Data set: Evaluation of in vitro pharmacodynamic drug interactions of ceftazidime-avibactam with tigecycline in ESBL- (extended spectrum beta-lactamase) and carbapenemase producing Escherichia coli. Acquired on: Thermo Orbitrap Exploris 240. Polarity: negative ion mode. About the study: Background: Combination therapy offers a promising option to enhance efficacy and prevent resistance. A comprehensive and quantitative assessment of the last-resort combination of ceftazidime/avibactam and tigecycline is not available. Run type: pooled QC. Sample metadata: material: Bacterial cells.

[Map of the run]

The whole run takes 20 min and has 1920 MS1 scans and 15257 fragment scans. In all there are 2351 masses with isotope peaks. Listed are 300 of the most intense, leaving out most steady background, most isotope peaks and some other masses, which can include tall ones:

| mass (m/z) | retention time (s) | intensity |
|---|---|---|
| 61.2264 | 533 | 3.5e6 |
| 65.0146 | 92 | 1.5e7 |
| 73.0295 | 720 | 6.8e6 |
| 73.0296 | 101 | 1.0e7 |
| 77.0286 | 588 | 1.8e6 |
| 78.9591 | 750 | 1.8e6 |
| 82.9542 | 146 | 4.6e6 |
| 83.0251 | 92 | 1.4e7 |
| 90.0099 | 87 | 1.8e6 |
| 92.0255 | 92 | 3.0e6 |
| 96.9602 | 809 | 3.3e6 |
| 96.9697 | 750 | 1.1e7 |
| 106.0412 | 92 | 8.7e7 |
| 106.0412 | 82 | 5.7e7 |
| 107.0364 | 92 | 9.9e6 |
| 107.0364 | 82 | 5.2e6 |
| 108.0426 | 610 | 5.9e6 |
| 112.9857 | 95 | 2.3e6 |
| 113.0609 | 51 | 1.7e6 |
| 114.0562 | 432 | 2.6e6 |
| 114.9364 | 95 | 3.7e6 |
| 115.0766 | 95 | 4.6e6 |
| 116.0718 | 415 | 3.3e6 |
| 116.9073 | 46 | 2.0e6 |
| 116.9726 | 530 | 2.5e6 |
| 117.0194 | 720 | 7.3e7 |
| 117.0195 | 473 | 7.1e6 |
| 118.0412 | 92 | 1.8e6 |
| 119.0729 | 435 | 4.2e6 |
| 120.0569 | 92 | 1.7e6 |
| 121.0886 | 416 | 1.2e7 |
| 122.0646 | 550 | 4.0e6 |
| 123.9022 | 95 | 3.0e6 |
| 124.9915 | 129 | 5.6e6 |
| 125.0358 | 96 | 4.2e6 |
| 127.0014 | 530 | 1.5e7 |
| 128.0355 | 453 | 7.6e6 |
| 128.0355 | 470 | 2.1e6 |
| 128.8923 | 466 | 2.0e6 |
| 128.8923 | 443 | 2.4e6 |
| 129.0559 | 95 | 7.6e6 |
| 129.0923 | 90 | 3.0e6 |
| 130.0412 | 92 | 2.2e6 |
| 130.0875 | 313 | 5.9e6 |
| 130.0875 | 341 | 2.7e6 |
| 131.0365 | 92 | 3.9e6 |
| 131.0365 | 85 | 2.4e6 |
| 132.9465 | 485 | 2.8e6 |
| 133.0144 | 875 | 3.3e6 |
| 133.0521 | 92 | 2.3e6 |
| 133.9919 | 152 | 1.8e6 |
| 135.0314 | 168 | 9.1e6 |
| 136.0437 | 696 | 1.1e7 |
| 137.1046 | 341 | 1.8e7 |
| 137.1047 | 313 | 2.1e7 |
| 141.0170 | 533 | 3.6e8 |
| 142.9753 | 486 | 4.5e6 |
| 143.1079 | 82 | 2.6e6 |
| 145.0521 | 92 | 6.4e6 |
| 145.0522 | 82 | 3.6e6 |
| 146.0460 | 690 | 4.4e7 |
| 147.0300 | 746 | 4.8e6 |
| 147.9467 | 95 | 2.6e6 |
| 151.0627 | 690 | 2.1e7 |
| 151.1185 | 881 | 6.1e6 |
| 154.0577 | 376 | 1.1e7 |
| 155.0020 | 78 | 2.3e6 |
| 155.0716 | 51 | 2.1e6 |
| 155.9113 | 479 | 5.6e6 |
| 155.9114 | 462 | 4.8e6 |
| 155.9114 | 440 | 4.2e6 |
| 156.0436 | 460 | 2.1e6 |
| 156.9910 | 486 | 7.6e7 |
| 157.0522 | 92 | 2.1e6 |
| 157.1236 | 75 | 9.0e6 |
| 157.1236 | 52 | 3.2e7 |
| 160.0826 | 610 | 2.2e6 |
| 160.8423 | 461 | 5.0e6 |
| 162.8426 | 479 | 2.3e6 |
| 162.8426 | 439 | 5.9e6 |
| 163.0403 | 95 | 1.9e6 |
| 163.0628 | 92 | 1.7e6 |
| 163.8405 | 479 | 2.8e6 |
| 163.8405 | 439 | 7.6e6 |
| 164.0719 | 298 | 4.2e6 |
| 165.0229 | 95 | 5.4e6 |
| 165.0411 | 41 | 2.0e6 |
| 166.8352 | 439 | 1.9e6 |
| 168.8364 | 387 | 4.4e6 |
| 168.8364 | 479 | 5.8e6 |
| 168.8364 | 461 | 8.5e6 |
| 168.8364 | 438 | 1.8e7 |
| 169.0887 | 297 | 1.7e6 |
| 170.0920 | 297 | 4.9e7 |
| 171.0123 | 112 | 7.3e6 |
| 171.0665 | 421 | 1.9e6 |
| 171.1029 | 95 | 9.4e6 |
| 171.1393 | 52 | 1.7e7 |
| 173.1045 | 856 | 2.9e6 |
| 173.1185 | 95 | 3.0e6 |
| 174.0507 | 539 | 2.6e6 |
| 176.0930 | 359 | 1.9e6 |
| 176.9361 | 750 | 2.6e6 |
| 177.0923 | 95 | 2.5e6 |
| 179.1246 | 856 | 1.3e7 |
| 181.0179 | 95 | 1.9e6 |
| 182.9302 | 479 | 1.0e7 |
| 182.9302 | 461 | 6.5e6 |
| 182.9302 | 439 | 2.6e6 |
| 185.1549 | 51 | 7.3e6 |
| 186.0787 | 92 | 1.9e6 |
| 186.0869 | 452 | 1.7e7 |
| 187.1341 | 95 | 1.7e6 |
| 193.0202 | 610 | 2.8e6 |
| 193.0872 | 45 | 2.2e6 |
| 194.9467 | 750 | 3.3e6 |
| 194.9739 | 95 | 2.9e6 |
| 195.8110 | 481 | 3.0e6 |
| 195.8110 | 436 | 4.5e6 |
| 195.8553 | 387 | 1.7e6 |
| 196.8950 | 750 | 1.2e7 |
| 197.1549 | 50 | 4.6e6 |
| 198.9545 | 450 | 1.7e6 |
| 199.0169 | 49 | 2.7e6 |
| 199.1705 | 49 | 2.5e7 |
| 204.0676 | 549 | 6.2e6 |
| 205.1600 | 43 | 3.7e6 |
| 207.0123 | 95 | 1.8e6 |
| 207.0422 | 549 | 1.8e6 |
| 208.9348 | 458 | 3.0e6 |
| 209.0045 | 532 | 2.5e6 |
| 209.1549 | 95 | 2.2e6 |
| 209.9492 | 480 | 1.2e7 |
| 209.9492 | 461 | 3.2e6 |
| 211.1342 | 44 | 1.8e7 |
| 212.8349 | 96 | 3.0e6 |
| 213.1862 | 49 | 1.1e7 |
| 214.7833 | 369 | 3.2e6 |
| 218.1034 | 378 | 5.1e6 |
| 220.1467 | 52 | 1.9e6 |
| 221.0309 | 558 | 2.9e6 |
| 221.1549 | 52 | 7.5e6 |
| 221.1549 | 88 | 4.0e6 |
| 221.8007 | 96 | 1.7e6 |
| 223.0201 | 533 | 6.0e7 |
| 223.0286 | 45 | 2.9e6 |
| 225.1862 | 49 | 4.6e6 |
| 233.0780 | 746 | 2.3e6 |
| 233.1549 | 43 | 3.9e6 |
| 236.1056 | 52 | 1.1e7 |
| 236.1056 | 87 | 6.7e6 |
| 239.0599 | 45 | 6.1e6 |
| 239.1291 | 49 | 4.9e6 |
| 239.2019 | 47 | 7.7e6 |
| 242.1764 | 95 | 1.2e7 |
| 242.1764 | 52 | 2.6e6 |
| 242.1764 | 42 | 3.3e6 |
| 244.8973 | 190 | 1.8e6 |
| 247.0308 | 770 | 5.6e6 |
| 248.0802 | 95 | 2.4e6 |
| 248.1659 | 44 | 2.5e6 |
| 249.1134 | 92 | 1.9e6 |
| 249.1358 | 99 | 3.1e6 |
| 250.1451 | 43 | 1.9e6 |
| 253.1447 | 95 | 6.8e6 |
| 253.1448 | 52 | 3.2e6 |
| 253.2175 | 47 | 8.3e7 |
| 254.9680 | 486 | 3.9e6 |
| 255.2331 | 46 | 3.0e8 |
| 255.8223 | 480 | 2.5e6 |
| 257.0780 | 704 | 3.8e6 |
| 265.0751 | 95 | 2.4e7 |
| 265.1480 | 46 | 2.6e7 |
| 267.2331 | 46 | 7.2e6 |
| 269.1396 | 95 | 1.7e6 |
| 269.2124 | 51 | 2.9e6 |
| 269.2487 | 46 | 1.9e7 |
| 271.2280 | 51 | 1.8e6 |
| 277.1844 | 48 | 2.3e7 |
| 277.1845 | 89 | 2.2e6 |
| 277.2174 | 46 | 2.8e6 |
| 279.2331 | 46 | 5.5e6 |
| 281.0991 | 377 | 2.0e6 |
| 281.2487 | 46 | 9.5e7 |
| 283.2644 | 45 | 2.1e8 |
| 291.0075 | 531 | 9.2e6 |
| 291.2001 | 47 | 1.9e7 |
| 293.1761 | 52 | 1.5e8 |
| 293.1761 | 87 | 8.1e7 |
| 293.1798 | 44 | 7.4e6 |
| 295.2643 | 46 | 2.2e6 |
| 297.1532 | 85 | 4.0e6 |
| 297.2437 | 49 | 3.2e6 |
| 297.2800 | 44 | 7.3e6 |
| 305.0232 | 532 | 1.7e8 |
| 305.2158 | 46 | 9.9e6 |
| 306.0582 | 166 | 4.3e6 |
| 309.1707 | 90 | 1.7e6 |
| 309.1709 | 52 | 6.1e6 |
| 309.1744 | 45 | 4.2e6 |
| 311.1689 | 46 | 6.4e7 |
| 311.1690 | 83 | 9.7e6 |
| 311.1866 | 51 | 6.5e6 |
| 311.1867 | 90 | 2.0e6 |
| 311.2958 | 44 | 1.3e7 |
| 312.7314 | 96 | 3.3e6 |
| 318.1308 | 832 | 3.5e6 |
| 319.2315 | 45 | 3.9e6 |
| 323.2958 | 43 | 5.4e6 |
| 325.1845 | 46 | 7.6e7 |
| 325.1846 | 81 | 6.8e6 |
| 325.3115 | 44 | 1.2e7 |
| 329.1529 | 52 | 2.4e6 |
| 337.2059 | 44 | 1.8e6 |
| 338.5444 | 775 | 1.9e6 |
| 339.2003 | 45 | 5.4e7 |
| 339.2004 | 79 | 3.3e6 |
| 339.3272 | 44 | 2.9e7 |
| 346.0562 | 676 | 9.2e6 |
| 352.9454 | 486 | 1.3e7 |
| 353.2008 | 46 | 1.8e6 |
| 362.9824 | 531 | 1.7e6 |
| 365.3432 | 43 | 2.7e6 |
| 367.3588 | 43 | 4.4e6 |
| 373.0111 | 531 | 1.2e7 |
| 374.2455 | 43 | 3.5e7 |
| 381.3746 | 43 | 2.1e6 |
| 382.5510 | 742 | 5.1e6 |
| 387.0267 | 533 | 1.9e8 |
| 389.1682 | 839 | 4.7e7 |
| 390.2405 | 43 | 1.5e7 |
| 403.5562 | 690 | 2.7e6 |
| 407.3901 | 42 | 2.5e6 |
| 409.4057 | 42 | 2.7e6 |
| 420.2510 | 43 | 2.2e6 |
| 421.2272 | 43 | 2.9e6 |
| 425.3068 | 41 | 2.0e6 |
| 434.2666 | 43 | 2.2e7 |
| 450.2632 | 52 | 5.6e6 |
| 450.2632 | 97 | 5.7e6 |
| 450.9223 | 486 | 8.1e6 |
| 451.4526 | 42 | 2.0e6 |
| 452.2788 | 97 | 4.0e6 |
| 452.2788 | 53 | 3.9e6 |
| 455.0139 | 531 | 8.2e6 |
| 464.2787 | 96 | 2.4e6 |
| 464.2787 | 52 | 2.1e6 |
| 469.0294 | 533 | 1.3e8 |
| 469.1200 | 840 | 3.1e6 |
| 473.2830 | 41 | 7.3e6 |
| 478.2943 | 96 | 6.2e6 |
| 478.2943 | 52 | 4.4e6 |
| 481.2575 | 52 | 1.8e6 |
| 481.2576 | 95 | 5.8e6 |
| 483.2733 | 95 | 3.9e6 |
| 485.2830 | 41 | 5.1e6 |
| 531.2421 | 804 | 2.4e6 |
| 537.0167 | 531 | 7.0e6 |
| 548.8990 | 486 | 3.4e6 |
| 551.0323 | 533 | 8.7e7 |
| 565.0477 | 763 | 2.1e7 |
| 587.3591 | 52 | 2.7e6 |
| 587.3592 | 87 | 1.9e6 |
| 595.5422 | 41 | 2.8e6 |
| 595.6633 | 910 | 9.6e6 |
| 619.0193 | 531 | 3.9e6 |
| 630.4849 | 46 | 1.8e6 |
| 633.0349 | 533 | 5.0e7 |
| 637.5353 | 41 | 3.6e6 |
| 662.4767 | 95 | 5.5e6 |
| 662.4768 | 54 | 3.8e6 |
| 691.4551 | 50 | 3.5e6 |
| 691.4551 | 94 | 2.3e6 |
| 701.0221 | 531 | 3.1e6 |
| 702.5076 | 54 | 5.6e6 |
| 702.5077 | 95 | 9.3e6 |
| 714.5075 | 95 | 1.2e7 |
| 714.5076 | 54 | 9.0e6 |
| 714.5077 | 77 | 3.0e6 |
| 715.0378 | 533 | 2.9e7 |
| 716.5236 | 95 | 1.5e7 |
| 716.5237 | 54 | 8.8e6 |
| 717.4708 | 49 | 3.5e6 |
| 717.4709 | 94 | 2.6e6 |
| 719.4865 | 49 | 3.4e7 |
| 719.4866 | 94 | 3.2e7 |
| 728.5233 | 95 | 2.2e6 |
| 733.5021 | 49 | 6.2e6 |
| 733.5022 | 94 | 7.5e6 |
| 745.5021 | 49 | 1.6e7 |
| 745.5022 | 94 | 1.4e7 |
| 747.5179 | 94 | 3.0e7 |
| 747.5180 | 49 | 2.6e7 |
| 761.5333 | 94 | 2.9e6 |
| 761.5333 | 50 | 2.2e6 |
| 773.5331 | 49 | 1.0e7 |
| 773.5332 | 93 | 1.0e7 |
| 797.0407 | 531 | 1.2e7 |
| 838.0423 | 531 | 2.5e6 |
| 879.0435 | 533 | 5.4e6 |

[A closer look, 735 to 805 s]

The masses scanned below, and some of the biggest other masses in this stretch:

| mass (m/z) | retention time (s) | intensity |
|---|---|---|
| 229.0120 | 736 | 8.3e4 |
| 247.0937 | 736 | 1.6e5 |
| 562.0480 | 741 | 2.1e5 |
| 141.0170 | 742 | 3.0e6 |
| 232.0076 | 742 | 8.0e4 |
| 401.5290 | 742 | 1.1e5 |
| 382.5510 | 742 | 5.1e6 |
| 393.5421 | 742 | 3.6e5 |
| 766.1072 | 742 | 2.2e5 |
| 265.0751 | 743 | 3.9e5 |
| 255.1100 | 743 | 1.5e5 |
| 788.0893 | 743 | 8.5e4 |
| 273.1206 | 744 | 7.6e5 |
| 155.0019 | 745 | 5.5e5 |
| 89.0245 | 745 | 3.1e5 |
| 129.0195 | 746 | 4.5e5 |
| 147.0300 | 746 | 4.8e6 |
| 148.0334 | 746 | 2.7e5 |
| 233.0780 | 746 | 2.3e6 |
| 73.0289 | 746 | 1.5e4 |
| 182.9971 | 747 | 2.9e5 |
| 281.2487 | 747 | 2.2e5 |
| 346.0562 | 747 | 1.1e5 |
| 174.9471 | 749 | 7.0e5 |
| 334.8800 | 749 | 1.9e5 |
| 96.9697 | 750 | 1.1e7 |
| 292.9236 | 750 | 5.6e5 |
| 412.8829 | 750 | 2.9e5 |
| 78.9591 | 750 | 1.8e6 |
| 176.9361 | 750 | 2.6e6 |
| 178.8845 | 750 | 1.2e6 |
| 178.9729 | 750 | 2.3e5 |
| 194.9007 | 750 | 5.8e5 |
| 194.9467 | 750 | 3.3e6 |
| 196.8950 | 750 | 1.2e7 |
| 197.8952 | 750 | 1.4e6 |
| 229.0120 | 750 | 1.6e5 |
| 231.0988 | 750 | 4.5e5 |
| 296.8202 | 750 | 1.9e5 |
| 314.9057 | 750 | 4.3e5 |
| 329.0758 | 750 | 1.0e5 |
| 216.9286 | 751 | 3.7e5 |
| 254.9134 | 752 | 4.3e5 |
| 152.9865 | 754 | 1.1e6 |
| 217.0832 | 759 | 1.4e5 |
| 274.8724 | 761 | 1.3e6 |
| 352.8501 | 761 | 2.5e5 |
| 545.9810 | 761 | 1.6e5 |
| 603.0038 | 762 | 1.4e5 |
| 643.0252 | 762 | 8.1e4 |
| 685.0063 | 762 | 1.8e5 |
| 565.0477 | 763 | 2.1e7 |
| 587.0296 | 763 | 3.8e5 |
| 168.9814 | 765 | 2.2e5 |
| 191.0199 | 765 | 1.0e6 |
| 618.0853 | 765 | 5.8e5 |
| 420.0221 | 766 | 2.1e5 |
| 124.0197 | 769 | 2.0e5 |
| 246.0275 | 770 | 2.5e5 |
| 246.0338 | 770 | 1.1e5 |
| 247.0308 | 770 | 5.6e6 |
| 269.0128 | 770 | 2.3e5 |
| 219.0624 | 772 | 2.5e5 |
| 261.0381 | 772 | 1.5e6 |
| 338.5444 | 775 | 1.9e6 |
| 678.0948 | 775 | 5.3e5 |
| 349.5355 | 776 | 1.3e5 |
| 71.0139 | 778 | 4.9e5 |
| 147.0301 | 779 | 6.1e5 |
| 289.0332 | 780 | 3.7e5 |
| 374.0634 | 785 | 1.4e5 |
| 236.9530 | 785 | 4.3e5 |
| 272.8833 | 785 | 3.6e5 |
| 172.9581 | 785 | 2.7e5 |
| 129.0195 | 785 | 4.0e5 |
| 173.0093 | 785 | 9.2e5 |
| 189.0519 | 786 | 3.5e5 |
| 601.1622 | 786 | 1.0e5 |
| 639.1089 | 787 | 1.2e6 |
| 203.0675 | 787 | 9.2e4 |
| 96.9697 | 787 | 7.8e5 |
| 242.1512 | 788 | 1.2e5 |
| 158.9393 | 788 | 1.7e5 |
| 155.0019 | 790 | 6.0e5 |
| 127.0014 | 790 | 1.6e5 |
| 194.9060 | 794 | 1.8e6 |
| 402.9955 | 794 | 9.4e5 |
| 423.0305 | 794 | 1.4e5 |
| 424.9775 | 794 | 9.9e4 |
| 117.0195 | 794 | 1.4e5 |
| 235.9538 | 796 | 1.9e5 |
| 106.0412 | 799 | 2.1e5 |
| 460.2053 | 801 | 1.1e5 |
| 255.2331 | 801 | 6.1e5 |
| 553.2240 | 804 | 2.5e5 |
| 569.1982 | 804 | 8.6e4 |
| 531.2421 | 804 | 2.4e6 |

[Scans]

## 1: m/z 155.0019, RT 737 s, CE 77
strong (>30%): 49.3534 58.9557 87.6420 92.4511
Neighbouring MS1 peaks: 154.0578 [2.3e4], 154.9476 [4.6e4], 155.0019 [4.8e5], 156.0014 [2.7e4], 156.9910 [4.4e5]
Tentative composition C3H7O5S-. A better scan would help confirm this.

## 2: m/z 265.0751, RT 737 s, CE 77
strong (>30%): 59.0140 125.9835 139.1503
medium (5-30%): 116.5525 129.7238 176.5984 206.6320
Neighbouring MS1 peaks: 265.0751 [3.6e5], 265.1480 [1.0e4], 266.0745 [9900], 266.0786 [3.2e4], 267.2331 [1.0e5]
Tentative composition C10H17O6S-. A better scan would help confirm this. Some main peaks are unassigned, so the spectrum may be mixed.

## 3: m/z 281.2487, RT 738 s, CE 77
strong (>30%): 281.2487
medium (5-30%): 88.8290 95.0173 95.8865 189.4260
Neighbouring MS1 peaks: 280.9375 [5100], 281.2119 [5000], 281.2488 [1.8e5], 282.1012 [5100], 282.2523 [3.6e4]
Tentative composition C18H33O2-. A better scan would help confirm this.

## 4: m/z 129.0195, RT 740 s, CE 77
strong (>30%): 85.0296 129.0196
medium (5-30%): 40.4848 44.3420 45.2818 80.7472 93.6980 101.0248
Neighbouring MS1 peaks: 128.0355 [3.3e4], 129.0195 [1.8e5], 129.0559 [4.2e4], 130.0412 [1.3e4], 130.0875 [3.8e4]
Likely formula C5H6O4 ([M-H]-, ion C5H5O4-).
Peaks: 129.0196 = C5H5O4- (precursor); 101.0248 = C4H5O3-; 85.0296 = C4H5O2-
Structure candidates for C5H6O4 [M-H]-, most likely first: 2,5-dioxopentanoic acid, O=CCCC(=O)C(=O)O 10%; Acetylpyruvic acid, CC(=O)CC(=O)C(=O)O 4%; not listed 86%

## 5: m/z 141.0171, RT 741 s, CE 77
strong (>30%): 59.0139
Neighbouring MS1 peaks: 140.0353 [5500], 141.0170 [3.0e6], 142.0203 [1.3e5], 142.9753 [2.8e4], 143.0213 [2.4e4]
Tentative composition C4H6NaO4-. This ion alone may not settle the call.
Peaks: 59.0139 = C2H3O2-

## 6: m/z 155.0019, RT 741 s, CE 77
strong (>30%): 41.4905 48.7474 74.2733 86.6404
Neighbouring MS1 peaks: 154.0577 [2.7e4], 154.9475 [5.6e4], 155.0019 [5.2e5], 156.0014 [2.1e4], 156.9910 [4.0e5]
Tentative composition C3H7O5S-. A better scan would help confirm this. Some main peaks are unassigned, so the spectrum may be mixed.

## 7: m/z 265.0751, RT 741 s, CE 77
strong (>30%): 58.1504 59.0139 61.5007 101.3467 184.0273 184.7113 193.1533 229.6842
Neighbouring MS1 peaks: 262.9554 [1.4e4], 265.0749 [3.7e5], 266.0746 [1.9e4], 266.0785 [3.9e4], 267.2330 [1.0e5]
Tentative composition C10H17O6S-. A better scan would help confirm this. Some main peaks are unassigned, so the spectrum may be mixed.

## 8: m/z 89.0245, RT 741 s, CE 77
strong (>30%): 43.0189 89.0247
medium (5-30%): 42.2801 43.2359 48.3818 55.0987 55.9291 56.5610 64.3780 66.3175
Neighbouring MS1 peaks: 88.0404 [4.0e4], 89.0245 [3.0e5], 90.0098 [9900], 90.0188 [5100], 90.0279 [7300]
Composition C3H5O3-; not identified further. A better scan would help confirm this.

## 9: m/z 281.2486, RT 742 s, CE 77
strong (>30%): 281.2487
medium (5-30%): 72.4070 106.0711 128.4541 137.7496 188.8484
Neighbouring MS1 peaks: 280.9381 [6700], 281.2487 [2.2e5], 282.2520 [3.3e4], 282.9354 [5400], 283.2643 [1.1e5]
Composition C18H33O2-; not identified further. A better scan would help confirm this.

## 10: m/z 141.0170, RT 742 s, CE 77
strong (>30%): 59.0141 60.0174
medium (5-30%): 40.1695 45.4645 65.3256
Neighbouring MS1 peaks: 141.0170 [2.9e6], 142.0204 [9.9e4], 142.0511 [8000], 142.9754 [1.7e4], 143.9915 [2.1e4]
Tentative composition C4H6NaO4-. This ion alone may not settle the call. Some main peaks are unassigned, so the spectrum may be mixed.

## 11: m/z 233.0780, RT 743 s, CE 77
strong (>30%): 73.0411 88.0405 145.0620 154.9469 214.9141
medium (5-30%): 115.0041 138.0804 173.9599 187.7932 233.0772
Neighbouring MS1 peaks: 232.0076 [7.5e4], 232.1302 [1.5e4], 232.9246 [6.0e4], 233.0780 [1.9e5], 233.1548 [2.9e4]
Composition C8H13N2O6-; not identified further. Likely class: Carboxylic acids and derivatives.
Peaks: 233.0772 = C8H13N2O6- (precursor); 145.0620 = C5H9N2O3-; 138.0804 = C7H10N2O-•; 115.0041 = C4H3O4-; 88.0405 = C3H6NO2-; 73.0411 = C2H5N2O-

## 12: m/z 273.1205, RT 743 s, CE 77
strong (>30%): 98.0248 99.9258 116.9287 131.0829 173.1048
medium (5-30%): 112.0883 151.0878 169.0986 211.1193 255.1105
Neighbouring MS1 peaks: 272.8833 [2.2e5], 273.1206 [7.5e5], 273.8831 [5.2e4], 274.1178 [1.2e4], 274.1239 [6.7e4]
Likely formula C10H18N4O5 ([M-H]-, ion C10H17N4O5-).
Peaks: 255.1105 = C10H15N4O4-; 211.1193 = C9H15N4O2-; 173.1048 = C6H13N4O2-; 169.0986 = C8H13N2O2-; 151.0878 = C8H11N2O-; 131.0829 = C5H11N2O2-; 112.0883 = C5H10N3-; 98.0248 = C4H4NO2-
Structure candidates for C10H18N4O5 [M-H]-, most likely first: 5-carbamimidamido-2-(3-carboxypropanoylamino)pentanoic acid, NC(N)=NCCCC(NC(=O)CCC(=O)O)C(=O)O 37%; not listed 63%

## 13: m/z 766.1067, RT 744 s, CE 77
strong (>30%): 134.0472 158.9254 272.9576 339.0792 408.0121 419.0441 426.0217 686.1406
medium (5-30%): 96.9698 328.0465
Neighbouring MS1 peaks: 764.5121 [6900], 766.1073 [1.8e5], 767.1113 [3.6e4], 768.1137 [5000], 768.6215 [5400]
Likely Coenzyme a, CC(C)(COP(=O)(O)OP(=O)(O)OCC1OC(n2cnc3c(N)ncnc32)C(O)C1OP(=O)(O)O)C(O)C(=O)NCCC(=O)NCCS (C21H36N7O16P3S, [M-H]-). Likely class: Purine nucleotides.
Peaks: 686.1406 = C21H34N7O13P2S-; 134.0472 = C5H4N5- deprotonated adenine; 96.9698 = H2O4P- dihydrogen phosphate
Structure candidates for C21H36N7O16P3S [M-H]-, most likely first: Coenzyme a, CC(C)(COP(=O)(O)OP(=O)(O)OCC1OC(n2cnc3c(N)ncnc32)C(O)C1OP(=O)(O)O)C(O)C(=O)NCCC(=O)NCCS 75%; not listed 25%

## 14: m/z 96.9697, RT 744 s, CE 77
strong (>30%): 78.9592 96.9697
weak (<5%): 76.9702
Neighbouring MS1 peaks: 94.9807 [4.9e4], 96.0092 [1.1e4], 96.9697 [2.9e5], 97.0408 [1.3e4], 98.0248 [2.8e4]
Tentative composition CH2ClO3-. A better scan would help confirm this.
Peaks: 96.9697 = CH2ClO3- (precursor); 78.9592 = CClO2-
Structure candidates for CH3ClO3 [M-H]-, most likely first: chloromethanetriol, OC(O)(O)Cl 26%; not listed 74%

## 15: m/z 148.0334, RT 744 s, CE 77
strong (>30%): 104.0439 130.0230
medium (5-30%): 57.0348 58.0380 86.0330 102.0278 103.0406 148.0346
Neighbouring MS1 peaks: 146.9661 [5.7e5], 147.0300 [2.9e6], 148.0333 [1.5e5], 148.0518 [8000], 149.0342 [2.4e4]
Composition C5H7O5-; not identified further. The selected precursor is its M+1 isotope peak.

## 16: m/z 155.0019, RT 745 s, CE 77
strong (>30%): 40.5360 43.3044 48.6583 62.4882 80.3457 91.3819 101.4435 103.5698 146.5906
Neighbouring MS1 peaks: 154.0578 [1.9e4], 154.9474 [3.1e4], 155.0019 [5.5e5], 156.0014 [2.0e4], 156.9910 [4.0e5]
Tentative composition C3H7O5S-. A better scan would help confirm this. Some main peaks are unassigned, so the spectrum may be mixed.

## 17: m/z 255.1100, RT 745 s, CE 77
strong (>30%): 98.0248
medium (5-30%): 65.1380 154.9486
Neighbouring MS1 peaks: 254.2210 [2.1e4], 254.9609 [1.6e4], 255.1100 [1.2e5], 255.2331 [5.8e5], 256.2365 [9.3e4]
Appears at about the same time as scan 12, which has this ion among its fragments, so it may be a piece formed before the scan. Going by this scan only: Likely formula C10H16N4O4 ([M-H]-, ion C10H15N4O4-). The spectrum may be mixed.
Peaks: 98.0248 = C4H4NO2-

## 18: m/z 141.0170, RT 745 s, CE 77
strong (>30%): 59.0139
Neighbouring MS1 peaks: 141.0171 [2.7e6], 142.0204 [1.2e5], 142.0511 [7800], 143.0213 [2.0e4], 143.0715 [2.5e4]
Tentative composition C4H6NaO4-. This ion alone may not settle the call.
Peaks: 59.0139 = C2H3O2-

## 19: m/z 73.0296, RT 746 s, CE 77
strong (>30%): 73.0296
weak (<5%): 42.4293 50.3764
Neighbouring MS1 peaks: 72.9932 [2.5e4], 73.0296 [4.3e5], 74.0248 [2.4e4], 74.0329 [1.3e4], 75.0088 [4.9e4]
Composition C3H5O2-; not identified further. A better scan would help confirm this.

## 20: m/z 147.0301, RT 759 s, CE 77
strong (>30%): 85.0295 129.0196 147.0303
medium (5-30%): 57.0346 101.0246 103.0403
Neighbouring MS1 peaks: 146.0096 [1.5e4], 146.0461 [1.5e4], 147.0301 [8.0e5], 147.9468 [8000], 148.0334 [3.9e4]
[M-H]-, C5H8O5, OC(CCC(=O)O)C(=O)O, 2-Hydroxyglutaric acid [level 2] The spectrum does not separate it from 3-Hydroxyglutaric acid (O=C(O)CC(O)CC(=O)O).
Peaks: 147.0303 = C5H7O5- (precursor); 129.0196 = C5H5O4-; 103.0403 = C4H7O3-; 101.0246 = C4H5O3-; 85.0295 = C4H5O2-; 57.0346 = C3H5O-

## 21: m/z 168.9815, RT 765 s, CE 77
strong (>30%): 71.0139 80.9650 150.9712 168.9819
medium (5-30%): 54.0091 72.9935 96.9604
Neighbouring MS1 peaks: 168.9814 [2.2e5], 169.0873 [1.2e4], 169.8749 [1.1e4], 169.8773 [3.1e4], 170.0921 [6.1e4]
Likely 3-sulfolactic acid, O=C(O)C(O)CS(=O)(=O)O (C3H6O6S, [M-H]-).
Peaks: 168.9819 = C3H5O6S- (precursor); 150.9712 = C3H3O5S-; 96.9604 = HO4S-; 80.9650 = HO3S-; 72.9935 = C2HO3-; 71.0139 = C3H3O2-
Structure candidates for C3H6O6S [M-H]-, most likely first: 3-sulfolactic acid, O=C(O)C(O)CS(=O)(=O)O 74%; not listed 26%

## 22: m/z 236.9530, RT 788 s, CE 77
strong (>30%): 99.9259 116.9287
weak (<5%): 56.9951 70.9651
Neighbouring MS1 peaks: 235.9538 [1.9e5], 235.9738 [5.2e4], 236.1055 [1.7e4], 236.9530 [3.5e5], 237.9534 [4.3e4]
Reads as inorganic or metal-containing ion. A better scan would help confirm this.

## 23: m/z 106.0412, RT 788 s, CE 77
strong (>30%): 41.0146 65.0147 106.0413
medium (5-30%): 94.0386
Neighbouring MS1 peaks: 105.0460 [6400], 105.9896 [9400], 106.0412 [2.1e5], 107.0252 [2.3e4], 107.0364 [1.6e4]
Likely formula C5H5N3 ([M-H]-, ion C5H4N3-).
Peaks: 106.0413 = C5H4N3- (precursor); 65.0147 = C3HN2-

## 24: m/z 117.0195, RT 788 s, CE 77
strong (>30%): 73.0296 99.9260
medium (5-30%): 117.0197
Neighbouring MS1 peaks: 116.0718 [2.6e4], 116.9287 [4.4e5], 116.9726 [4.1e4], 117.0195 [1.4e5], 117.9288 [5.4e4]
Composition C4H5O4-; not identified further. The spectrum may be mixed.

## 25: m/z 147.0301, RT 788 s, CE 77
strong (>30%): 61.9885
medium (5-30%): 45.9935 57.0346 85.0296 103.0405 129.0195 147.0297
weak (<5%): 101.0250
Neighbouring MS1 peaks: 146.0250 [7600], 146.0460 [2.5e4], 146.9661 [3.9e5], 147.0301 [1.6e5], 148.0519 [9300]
Composition C5H7O5-; not identified further. Some main peaks are unassigned, so the spectrum may be mixed. The spectrum may be mixed.

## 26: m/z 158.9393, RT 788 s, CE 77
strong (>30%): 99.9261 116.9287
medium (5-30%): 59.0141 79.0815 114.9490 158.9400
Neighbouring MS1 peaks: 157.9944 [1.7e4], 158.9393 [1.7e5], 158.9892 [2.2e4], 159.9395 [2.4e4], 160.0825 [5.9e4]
Reads as inorganic or metal-containing ion.

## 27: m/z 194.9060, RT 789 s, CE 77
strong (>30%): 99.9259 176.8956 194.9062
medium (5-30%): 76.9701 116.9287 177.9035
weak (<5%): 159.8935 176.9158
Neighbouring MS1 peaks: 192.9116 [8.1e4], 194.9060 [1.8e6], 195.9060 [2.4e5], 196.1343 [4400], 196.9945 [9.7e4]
Reads as inorganic or metal-containing ion.

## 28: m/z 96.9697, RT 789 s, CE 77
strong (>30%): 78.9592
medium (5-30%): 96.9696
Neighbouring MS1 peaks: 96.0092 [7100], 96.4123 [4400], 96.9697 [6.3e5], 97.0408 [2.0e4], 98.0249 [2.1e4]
Tentative composition CH2ClO3-.
Peaks: 96.9696 = CH2ClO3- (precursor); 78.9592 = CClO2-
Structure candidates for CH3ClO3 [M-H]-, most likely first: chloromethanetriol, OC(O)(O)Cl 26%; not listed 74%

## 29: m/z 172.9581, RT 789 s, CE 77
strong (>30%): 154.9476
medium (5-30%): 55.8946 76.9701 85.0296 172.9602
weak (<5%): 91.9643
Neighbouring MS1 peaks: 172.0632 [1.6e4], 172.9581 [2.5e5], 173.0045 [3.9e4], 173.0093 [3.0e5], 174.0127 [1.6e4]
Reads as inorganic or metal-containing ion. The spectrum may be mixed.

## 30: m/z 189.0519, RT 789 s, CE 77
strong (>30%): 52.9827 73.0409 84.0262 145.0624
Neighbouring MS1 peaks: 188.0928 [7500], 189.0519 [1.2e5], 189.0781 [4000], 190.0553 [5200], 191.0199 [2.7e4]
Likely formula C6H10N2O5 ([M-H]-, ion C6H9N2O5-).
Peaks: 145.0624 = C5H9N2O3-; 73.0409 = C2H5N2O-
Structure candidates for C6H10N2O5 [M-H]-, most likely first: Glycyl-dl-aspartic acid, NCC(=O)NC(CC(=O)O)C(=O)O 37%; NC(=O)CN(CC(=O)O)CC(=O)O 11%; 3-[[2-(carboxyamino)acetyl]amino]propanoic acid, O=C(O)CCNC(=O)CNC(=O)O 7%; not listed 45%

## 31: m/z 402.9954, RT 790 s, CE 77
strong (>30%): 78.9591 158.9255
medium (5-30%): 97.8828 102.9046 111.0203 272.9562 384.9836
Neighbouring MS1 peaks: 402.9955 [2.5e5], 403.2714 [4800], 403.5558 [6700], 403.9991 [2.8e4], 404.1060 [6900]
Likely Uridine 5'-diphosphate, O=c1ccn(C2OC(COP(=O)(O)OP(=O)(O)O)C(O)C2O)c(=O)[nH]1 (C9H14N2O12P2, [M-H]-).
Peaks: 384.9836 = C9H11N2O11P2-; 111.0203 = C4H3N2O2- from *n1ccc(=O)[nH]c1=O; 78.9591 = O3P- metaphosphate
Structure candidates for C9H14N2O12P2 [M-H]-, most likely first: Uridine 5'-diphosphate, O=c1ccn(C2OC(COP(=O)(O)OP(=O)(O)O)C(O)C2O)c(=O)[nH]1 73%; not listed 27%

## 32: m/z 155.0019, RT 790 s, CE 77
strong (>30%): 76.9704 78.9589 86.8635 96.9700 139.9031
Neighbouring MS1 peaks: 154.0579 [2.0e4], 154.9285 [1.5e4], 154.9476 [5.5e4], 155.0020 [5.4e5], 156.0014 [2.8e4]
Tentative composition C3H7O5S-.

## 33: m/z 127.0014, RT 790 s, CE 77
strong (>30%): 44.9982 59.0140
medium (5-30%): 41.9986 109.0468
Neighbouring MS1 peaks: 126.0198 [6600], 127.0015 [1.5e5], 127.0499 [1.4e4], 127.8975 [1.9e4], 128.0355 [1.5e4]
Reads as salt cluster ion (C3H4O4Na-).

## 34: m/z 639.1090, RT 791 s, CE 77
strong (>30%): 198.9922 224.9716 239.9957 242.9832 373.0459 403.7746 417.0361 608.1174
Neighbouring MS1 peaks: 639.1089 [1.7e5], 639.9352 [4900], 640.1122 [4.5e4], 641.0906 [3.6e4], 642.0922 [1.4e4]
Tentative composition C26H23N8O8S2-. A better scan would help confirm this.
Peaks: 224.9716 = C5H5O8S-; 198.9922 = C4H7O7S-

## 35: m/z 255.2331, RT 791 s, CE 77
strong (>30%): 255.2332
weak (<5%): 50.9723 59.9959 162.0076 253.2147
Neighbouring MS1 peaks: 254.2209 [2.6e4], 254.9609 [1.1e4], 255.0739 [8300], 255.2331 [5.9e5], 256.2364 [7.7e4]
Tentative composition C16H31O2-.

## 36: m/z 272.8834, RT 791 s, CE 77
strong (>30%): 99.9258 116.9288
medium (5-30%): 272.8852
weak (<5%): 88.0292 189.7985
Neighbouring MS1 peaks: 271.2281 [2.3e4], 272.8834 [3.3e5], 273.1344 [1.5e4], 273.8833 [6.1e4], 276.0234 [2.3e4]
Reads as inorganic or metal-containing ion.

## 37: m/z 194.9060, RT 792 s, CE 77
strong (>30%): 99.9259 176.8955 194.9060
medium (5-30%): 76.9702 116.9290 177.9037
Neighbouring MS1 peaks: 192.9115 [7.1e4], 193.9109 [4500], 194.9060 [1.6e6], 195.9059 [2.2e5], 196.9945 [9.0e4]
Reads as inorganic or metal-containing ion.

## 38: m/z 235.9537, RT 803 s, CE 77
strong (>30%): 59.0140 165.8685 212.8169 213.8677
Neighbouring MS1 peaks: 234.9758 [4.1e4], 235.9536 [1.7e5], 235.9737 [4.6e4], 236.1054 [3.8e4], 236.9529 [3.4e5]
Reads as inorganic or metal-containing ion.

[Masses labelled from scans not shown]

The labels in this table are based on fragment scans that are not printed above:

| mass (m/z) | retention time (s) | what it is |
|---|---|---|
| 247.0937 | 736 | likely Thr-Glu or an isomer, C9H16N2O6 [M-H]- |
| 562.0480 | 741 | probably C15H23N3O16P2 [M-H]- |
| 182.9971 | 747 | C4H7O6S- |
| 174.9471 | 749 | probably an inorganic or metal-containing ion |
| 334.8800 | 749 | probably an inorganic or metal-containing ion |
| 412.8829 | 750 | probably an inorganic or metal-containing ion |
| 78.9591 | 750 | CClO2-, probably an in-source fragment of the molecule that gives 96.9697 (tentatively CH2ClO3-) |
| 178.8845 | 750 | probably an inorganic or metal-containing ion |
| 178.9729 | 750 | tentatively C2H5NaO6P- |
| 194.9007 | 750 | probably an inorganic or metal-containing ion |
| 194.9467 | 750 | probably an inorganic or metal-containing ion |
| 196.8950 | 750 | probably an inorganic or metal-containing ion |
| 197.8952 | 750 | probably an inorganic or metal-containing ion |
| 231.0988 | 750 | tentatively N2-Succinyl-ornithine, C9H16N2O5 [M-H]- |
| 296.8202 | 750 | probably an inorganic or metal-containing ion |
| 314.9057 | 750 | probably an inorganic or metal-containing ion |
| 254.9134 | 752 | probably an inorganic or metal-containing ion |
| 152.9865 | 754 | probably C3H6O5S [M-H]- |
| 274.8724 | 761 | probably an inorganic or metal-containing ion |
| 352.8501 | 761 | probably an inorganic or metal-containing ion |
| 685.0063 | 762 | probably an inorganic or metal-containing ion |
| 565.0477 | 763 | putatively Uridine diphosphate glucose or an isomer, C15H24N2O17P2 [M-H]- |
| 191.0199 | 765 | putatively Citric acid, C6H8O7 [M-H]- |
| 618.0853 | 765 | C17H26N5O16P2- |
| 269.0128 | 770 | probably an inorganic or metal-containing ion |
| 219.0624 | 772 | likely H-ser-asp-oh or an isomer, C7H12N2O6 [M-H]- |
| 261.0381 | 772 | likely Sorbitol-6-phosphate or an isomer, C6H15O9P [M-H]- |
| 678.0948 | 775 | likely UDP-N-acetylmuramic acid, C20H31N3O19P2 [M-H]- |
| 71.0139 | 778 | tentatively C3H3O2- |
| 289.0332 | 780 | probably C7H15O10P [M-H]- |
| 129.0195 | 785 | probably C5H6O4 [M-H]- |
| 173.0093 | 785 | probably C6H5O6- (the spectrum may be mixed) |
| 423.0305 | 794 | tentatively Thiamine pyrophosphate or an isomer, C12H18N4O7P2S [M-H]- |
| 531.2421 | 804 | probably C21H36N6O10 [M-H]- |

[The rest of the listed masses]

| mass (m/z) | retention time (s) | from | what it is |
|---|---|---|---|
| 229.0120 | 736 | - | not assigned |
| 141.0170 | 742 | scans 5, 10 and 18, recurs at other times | tentatively C4H6NaO4- (perhaps background, or a peak's tail) |
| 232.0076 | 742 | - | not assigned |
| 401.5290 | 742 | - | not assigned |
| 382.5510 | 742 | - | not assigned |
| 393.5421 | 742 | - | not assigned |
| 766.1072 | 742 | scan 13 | likely Coenzyme a, C21H36N7O16P3S [M-H]- |
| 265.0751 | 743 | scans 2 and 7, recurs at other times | tentatively C10H17O6S- (the spectrum may be mixed) (perhaps background, or a peak's tail) |
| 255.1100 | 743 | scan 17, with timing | C10H15N4O4-, probably an in-source fragment of the molecule that gives 273.1206 (C10H18N4O5) |
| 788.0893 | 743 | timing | probably [M+Na-2H]- of the molecule that gives 766.1072 (likely Coenzyme a) |
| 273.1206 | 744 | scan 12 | probably C10H18N4O5 [M-H]- |
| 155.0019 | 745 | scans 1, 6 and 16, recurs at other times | tentatively C3H7O5S- (perhaps background, or a peak's tail) |
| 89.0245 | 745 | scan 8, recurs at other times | probably C3H5O3- (perhaps background, or a peak's tail) |
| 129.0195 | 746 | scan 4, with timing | probably [M-H-H2O]- of the molecule that gives 147.0300 (putatively 2-Hydroxyglutaric acid or an isomer) |
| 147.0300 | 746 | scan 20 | putatively 2-Hydroxyglutaric acid or an isomer, C5H8O5 [M-H]- |
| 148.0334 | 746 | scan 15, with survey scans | probably an isotope peak of 147.0300 |
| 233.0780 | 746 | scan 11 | C8H13N2O6- |
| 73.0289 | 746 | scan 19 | probably C3H5O2- |
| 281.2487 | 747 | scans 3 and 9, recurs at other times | tentatively C18H33O2- (perhaps background, or a peak's tail) |
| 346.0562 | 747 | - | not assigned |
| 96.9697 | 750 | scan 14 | tentatively CH2ClO3- |
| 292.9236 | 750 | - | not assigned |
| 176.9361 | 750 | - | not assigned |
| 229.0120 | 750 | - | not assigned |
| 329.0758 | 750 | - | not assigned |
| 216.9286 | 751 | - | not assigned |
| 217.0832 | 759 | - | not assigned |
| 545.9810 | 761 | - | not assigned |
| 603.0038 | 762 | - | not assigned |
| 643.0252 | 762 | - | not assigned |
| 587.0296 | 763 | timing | probably [M+Na-2H]- of the molecule that gives 565.0477 (putatively Uridine diphosphate glucose or an isomer) |
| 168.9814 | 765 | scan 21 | likely 3-sulfolactic acid, C3H6O6S [M-H]- |
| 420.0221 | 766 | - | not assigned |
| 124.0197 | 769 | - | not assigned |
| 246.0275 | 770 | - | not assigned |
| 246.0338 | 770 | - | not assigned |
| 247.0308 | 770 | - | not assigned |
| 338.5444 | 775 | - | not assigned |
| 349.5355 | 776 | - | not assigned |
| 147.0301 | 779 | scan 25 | probably C5H7O5- (the spectrum may be mixed) |
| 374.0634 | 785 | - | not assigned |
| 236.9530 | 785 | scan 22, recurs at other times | probably an inorganic or metal-containing ion (perhaps background, or a peak's tail) |
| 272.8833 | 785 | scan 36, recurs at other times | probably an inorganic or metal-containing ion (perhaps background, or a peak's tail) |
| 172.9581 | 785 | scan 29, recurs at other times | probably an inorganic or metal-containing ion (perhaps background, or a peak's tail) |
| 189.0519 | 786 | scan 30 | probably C6H10N2O5 [M-H]- |
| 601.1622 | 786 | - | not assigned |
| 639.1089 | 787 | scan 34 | tentatively C26H23N8O8S2- |
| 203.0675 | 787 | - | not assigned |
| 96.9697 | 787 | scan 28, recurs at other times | tentatively CH2ClO3- (perhaps background, or a peak's tail) |
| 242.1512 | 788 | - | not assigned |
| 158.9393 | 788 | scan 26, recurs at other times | probably an inorganic or metal-containing ion (perhaps background, or a peak's tail) |
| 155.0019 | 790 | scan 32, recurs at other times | tentatively C3H7O5S- (perhaps background, or a peak's tail) |
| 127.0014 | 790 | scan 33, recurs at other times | probably a salt cluster ion (perhaps background, or a peak's tail) |
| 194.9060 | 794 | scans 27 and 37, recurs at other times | probably an inorganic or metal-containing ion (perhaps background, or a peak's tail) |
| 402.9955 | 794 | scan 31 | likely Uridine 5'-diphosphate, C9H14N2O12P2 [M-H]- |
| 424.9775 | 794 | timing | probably [M+Na-2H]- of the molecule that gives 402.9955 (likely Uridine 5'-diphosphate) |
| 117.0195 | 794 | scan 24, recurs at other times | probably C4H5O4- (the spectrum may be mixed) (perhaps background, or a peak's tail) |
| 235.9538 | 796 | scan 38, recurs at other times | probably an inorganic or metal-containing ion (perhaps background, or a peak's tail) |
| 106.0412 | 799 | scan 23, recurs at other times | probably C5H5N3 [M-H]- (perhaps background, or a peak's tail) |
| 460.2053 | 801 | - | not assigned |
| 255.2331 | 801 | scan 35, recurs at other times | tentatively C16H31O2- (perhaps background, or a peak's tail) |
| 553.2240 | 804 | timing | probably [M+Na-2H]- of the molecule that gives 531.2421 (C21H36N6O10) |
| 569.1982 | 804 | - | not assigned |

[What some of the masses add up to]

- At 742 s, 2 masses probably come from one molecule, likely Coenzyme a (C21H36N7O16P3S): 766.1072 [M-H]- and 788.0893 [M+Na-2H]-.
- At 744 s, 2 masses probably come from one molecule, C10H18N4O5: 273.1206 [M-H]- and 255.1100 fragment.
- At 746 s, 2 masses probably come from one molecule, putatively 2-Hydroxyglutaric acid or an isomer (C5H8O5): 147.0300 [M-H]- and 129.0195 [M-H-H2O]-.
- At 763 s, 2 masses probably come from one molecule, putatively Uridine diphosphate glucose or an isomer (C15H24N2O17P2): 565.0477 [M-H]- and 587.0296 [M+Na-2H]-.
- At 794 s, 2 masses probably come from one molecule, likely Uridine 5'-diphosphate (C9H14N2O12P2): 402.9955 [M-H]- and 424.9775 [M+Na-2H]-.
- At 804 s, 2 masses probably come from one molecule, C21H36N6O10: 531.2421 [M-H]- and 553.2240 [M+Na-2H]-.